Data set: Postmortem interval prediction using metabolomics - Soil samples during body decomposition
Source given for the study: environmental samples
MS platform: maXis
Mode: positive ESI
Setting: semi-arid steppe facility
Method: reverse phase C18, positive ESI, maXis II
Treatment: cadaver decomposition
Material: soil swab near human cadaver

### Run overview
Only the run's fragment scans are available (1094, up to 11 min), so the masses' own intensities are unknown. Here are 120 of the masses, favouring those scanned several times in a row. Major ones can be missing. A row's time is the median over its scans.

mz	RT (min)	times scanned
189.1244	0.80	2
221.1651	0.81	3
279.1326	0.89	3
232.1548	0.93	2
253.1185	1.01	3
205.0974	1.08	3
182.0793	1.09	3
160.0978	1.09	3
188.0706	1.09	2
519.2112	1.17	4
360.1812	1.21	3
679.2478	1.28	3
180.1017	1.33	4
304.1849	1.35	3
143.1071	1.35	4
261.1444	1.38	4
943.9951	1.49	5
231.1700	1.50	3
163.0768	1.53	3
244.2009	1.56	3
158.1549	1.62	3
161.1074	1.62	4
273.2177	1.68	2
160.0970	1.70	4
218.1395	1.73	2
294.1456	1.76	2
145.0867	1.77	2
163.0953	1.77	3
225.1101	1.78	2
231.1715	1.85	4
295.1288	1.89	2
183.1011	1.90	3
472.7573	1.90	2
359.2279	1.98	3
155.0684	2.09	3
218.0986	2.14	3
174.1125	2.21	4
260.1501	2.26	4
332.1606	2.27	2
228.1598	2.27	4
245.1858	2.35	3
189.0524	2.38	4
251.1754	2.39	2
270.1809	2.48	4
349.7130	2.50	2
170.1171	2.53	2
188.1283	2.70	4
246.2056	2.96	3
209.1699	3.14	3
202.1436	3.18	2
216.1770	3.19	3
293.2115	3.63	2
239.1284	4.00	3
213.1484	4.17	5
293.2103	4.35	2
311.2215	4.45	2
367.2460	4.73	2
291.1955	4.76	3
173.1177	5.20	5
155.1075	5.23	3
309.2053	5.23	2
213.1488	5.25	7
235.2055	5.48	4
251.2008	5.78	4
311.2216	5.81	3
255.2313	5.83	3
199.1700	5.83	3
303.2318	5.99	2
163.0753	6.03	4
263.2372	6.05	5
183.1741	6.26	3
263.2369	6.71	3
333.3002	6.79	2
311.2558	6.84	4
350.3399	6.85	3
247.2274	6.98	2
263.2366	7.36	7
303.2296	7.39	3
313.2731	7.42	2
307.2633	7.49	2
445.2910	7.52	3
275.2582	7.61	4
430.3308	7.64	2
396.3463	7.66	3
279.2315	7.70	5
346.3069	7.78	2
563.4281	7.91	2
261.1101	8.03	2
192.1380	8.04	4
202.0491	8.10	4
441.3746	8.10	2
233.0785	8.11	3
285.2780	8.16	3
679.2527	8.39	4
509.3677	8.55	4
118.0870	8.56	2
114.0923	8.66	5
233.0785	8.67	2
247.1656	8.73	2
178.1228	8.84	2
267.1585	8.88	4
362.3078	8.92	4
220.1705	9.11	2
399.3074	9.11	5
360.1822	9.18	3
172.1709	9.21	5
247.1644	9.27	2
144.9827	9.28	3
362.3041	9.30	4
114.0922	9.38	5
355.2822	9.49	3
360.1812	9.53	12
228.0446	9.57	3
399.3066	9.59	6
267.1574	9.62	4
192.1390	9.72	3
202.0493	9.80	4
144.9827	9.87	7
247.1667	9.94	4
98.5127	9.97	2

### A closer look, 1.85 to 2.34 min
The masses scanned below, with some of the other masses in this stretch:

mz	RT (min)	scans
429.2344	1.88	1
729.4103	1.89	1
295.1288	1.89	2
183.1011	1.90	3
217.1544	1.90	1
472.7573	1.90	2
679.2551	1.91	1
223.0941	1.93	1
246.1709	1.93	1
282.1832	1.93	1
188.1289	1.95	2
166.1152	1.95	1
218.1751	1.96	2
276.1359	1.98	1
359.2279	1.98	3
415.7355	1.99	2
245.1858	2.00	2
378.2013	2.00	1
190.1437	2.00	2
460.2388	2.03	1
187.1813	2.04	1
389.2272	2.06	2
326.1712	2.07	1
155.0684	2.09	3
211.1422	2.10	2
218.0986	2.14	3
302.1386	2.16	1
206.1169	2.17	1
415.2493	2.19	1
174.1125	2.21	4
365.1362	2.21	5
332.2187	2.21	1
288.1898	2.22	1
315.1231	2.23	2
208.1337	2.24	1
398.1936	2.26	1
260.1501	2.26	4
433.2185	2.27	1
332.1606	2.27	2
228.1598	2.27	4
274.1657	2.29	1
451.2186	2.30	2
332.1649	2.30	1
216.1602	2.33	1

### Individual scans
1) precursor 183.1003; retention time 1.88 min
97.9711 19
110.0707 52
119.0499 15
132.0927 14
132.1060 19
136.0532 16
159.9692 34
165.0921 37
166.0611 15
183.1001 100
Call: The ion is C10H15O3+. This scan alone may not settle the call.

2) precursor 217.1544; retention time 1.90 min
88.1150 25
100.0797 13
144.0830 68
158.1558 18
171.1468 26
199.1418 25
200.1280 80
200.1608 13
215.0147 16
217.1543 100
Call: Ion formula probably C10H21N2O3+.

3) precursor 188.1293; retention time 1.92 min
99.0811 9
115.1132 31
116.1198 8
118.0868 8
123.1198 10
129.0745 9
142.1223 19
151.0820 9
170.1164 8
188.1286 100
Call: C9H18NO3+; most likely C9H17NO3 as [M+H]+. No structure assigned. This scan alone may not settle the call.
Peak assignments:
188.1286: C9H18NO3+ precursor
170.1164: C9H16NO2+
142.1223: C8H16NO+
118.0868: C5H12NO2+
115.1132: C7H15O+
99.0811: C6H11O+

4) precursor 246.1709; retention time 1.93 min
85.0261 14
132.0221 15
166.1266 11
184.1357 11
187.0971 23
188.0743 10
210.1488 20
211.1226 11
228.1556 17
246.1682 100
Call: Ion formula probably C12H24NO4+. This scan alone may not settle the call.

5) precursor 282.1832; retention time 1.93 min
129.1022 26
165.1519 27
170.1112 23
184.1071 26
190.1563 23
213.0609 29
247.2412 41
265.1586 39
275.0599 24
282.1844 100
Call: Precursor loses NH3 to 265.1586. No confident formula. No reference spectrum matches.

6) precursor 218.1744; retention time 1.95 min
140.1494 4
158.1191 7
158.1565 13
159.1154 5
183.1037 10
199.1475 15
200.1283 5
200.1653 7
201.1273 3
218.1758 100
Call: Ion formula probably C11H24NO3+.

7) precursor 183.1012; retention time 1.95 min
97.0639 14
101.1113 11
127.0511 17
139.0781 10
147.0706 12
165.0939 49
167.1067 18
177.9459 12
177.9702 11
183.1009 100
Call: The ion is C10H15O3+. This scan alone may not settle the call.

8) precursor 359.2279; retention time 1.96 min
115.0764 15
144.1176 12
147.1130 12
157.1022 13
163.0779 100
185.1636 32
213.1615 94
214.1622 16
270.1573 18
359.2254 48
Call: Ion formula probably C16H31N4O5+. The call may need more than this one scan.

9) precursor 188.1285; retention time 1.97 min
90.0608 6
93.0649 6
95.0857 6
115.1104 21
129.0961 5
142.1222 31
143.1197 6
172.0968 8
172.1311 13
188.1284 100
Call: C9H18NO3+; most likely C9H17NO3 as [M+H]+. No structure assigned.
Peak assignments:
188.1284: C9H18NO3+ precursor
172.0968: C8H14NO3+
142.1222: C8H16NO+
115.1104: C7H15O+
95.0857: C7H11+

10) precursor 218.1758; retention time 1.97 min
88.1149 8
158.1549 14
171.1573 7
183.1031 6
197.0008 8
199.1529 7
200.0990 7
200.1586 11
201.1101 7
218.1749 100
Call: Precursor loses C2H4O2 to 158.1549. No confident formula. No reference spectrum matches.

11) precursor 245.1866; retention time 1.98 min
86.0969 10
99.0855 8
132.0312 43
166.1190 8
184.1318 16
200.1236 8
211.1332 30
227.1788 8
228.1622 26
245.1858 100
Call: Precursor loses NH3 to 228.1622. By mass alone: 86.0969 C5H12N+. No confident formula. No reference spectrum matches.

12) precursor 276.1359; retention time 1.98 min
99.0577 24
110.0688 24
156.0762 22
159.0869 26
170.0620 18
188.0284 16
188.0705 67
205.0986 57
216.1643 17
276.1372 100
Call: No confident formula. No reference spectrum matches.

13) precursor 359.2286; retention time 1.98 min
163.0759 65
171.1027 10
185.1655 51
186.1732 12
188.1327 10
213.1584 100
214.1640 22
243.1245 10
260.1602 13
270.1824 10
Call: Tentative formulas, best first: C16H31N4O5+ 0.12. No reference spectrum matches.

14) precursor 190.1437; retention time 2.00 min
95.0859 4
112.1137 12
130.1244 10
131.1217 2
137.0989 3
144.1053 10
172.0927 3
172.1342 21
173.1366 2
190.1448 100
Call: C9H20NO3+; most likely C9H19NO3 as [M+H]+. No structure assigned. This scan alone may not settle the call.
Possible structures for C9H19NO3 [M+H]+ (probability):
CCCCCC(O)C(N)CC(=O)O (in silico) (11%)
other (89%)
Peak assignments:
190.1448: C9H20NO3+ precursor
172.1342: C9H18NO2+
130.1244: C7H16NO+
112.1137: C7H14N+
95.0859: C7H11+

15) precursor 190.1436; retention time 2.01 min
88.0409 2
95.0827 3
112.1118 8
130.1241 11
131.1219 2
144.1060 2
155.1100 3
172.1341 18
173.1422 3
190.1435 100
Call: C9H20NO3+; most likely C9H19NO3 as [M+H]+. No structure assigned. Class: Carboxylic acids and derivatives.
Possible structures for C9H19NO3 [M+H]+ (probability):
CCCCCC(O)C(N)CC(=O)O (in silico) (7%)
CCCCC(O)CC(N)CC(=O)O (in silico) (3%)
other (90%)
Peak assignments:
190.1435: C9H20NO3+ precursor
172.1341: C9H18NO2+
130.1241: C7H16NO+
112.1118: C7H14N+
88.0409: C3H6NO2+

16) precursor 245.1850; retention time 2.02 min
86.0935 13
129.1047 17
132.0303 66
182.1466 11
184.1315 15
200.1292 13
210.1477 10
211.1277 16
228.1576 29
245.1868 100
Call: Ion formula probably C12H25N2O3+.

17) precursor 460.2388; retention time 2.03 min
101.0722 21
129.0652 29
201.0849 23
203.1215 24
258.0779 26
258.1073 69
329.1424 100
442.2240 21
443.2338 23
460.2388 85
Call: By mass alone: 101.0722 C4H9N2O+. No confident formula. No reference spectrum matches.

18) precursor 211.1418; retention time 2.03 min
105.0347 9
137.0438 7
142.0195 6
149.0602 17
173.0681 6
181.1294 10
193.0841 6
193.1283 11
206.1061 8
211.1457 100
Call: Ion formula probably C11H19N2O2+. This scan alone may not settle the call.

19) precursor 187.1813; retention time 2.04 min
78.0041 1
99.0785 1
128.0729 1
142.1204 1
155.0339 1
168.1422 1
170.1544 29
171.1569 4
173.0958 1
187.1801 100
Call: Precursor loses NH3 to 170.1544. Tentative formulas, best first: C10H23N2O+ 0.49. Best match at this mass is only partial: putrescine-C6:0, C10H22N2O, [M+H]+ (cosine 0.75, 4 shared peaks).

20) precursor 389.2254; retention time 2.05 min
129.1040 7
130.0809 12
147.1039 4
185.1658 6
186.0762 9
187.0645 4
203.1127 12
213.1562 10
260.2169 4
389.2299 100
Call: By mass alone: 129.1040 C6H13N2O+. No confident formula. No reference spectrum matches.

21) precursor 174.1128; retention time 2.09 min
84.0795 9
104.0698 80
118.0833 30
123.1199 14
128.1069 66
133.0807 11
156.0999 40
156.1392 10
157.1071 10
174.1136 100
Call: C8H16NO3+; most likely C8H15NO3 as [M+H]+. No structure assigned. This scan alone may not settle the call.
Peak assignments:
174.1136: C8H16NO3+ precursor
128.1069: C7H14NO+
104.0698: C4H10NO2+
84.0795: C5H10N+

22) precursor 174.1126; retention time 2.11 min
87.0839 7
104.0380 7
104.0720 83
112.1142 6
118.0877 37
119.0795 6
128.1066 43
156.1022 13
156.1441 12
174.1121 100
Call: C8H16NO3+; most likely C8H15NO3 as [M+H]+. No structure assigned. This scan alone may not settle the call.
Peak assignments:
174.1121: C8H16NO3+ precursor
156.1022: C8H14NO2+
128.1066: C7H14NO+
118.0877: C5H12NO2+
104.0720: C4H10NO2+

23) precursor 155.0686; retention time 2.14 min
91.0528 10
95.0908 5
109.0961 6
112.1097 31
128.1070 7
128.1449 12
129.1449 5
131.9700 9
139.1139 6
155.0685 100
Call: Precursor loses CH2O2 + H2O to 91.0528. No confident formula. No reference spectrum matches.

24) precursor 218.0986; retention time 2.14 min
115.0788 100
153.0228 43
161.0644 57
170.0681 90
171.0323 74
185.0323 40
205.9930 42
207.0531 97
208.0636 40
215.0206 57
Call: No confident formula. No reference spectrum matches.

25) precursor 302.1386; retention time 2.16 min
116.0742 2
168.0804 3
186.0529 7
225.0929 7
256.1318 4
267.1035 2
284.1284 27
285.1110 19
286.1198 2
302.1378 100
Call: C17H20NO4+; most likely C17H19NO4 as [M+H]+. No structure assigned.
Possible structures for C17H19NO4 [M+H]+ (probability):
Oxymorphone, CN1CCC23c4c5ccc(O)c4OC2C(=O)CCC3(O)C1C5 (24%)
Noroxycodone, COc1ccc2c3c1OC1C(=O)CCC4(O)C(C2)NCCC314 (5%)
other (71%)
Peak assignments:
302.1378: C17H20NO4+ precursor
285.1110: C17H17O4+
284.1284: C17H18NO3+
267.1035: C17H15O3+
256.1318: C16H18NO2+
225.0929: C15H13O2+
186.0529: C11H8NO2+
168.0804: C12H10N+

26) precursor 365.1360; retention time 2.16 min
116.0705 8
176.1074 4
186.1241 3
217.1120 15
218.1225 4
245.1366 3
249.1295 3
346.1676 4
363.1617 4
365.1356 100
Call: By mass alone: 116.0705 C5H10NO2+. No confident formula. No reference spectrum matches.

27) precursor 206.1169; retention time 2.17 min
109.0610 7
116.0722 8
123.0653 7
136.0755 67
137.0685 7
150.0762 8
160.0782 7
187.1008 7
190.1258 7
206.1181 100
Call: Ion formula probably C12H16NO2+.
Possible structures for C12H15NO2 [M+H]+ (probability):
1-(3-methoxyphenyl)piperidin-4-one, COc1cccc(N2CCC(=O)CC2)c1 (17%)
other (83%)
Peak assignments:
206.1181: C12H16NO2+ precursor
136.0755: C8H10NO+
116.0722: C5H10NO2+

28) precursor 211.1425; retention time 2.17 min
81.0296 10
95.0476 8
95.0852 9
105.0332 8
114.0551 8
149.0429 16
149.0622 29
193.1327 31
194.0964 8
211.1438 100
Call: The ion is C11H19N2O2+. This scan alone may not settle the call.

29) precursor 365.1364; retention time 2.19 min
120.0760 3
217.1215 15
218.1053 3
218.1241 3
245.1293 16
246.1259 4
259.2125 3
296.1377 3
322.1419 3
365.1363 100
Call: Ion formula probably C20H22NaO5+. Another ion of the same compound would help confirm this.

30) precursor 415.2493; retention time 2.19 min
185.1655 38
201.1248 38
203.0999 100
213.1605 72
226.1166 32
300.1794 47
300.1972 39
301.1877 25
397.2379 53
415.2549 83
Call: Precursor loses H2O to 397.2379. No confident formula. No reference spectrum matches.

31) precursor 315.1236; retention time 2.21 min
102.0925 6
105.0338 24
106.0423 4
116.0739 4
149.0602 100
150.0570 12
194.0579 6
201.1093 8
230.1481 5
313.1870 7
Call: [M+H]+ of C18H18O5; best candidate, uncertain: Diethylene glycol dibenzoate, O=C(OCCOCCOC(=O)c1ccccc1)c1ccccc1.
Possible structures for C18H18O5 [M+H]+ (probability):
Diethylene glycol dibenzoate, O=C(OCCOCCOC(=O)c1ccccc1)c1ccccc1 (54%)
other (46%)
Peak assignments:
149.0602: C9H9O2+
105.0338: C7H5O+

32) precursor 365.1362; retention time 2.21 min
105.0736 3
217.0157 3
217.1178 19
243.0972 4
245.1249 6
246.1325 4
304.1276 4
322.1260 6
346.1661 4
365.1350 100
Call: The ion is C20H22NaO5+. Another ion of the same compound would help confirm this.

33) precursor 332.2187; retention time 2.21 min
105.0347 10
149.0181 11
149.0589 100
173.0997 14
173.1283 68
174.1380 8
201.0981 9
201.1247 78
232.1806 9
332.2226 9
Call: Ion formula probably C15H30N3O5+. The call may need more than this one scan.
Possible structures for C15H29N3O5 [M+H]+ (probability):
Ser-Leu-Leu, CC(C)CC(NC(=O)C(CC(C)C)NC(=O)C(N)CO)C(=O)O (8%)
Ser-Ile-Leu, CCC(C)C(NC(=O)C(N)CO)C(=O)NC(CC(C)C)C(=O)O (3%)
other (89%)
Peak assignments:
232.1806: C14H22N3+
201.1247: C9H17N2O3+
173.1283: C8H17N2O2+
149.0589: C9H9O2+
149.0181: C3H5N2O5+
105.0347: C7H5O+

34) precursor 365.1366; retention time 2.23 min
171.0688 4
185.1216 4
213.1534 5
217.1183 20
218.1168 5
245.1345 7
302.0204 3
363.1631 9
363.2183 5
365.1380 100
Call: The ion is C20H22NaO5+. Another ion of the same compound would help confirm this.

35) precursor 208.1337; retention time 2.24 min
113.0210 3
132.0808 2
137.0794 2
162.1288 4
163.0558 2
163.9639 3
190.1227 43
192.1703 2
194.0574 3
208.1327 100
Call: Ion formula probably C12H18NO2+.
Peak assignments:
208.1327: C12H18NO2+ precursor
190.1227: C12H16NO+
162.1288: C11H16N+
132.0808: C9H10N+

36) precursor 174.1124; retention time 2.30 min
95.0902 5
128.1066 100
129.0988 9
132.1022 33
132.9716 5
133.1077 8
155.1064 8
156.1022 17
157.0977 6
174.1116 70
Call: C8H16NO3+; most likely C8H15NO3 as [M+H]+. No structure assigned. This scan alone may not settle the call.
Peak assignments:
174.1116: C8H16NO3+ precursor
156.1022: C8H14NO2+
132.1022: C6H14NO2+
128.1066: C7H14NO+

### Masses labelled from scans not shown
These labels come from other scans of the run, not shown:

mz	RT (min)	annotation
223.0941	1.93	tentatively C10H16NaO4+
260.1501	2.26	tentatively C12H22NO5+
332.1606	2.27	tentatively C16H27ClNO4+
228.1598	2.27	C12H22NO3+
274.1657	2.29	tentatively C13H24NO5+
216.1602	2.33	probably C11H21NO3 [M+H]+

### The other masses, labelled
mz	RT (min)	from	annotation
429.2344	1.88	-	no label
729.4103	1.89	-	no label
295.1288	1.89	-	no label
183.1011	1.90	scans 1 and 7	probably C10H15O3+
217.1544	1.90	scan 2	tentatively C10H21N2O3+
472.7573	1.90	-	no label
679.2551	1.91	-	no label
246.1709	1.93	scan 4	tentatively C12H24NO4+
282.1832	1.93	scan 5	no label
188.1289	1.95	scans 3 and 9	probably C9H17NO3 [M+H]+
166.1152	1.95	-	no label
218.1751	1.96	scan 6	tentatively C11H24NO3+
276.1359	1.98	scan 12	no label
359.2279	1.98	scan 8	tentatively C16H31N4O5+
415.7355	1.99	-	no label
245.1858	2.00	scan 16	tentatively C12H25N2O3+
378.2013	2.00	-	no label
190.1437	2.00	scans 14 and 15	probably C9H19NO3 [M+H]+
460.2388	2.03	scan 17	no label
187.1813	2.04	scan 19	no label
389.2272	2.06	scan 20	no label
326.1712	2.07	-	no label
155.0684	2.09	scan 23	no label
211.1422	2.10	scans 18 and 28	tentatively C11H19N2O2+
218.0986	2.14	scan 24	no label
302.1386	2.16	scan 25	probably C17H19NO4 [M+H]+
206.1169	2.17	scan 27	tentatively C12H16NO2+
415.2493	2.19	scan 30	no label
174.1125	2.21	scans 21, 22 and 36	probably C8H15NO3 [M+H]+
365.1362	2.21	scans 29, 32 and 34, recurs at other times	tentatively C20H22NaO5+ (perhaps background, or a peak's tail)
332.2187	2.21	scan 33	tentatively C15H30N3O5+
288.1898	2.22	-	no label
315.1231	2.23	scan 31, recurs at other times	tentatively Diethylene glycol dibenzoate, C18H18O5 [M+H]+, usually a lab contaminant (perhaps background, or a peak's tail)
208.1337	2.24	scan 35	tentatively C12H18NO2+
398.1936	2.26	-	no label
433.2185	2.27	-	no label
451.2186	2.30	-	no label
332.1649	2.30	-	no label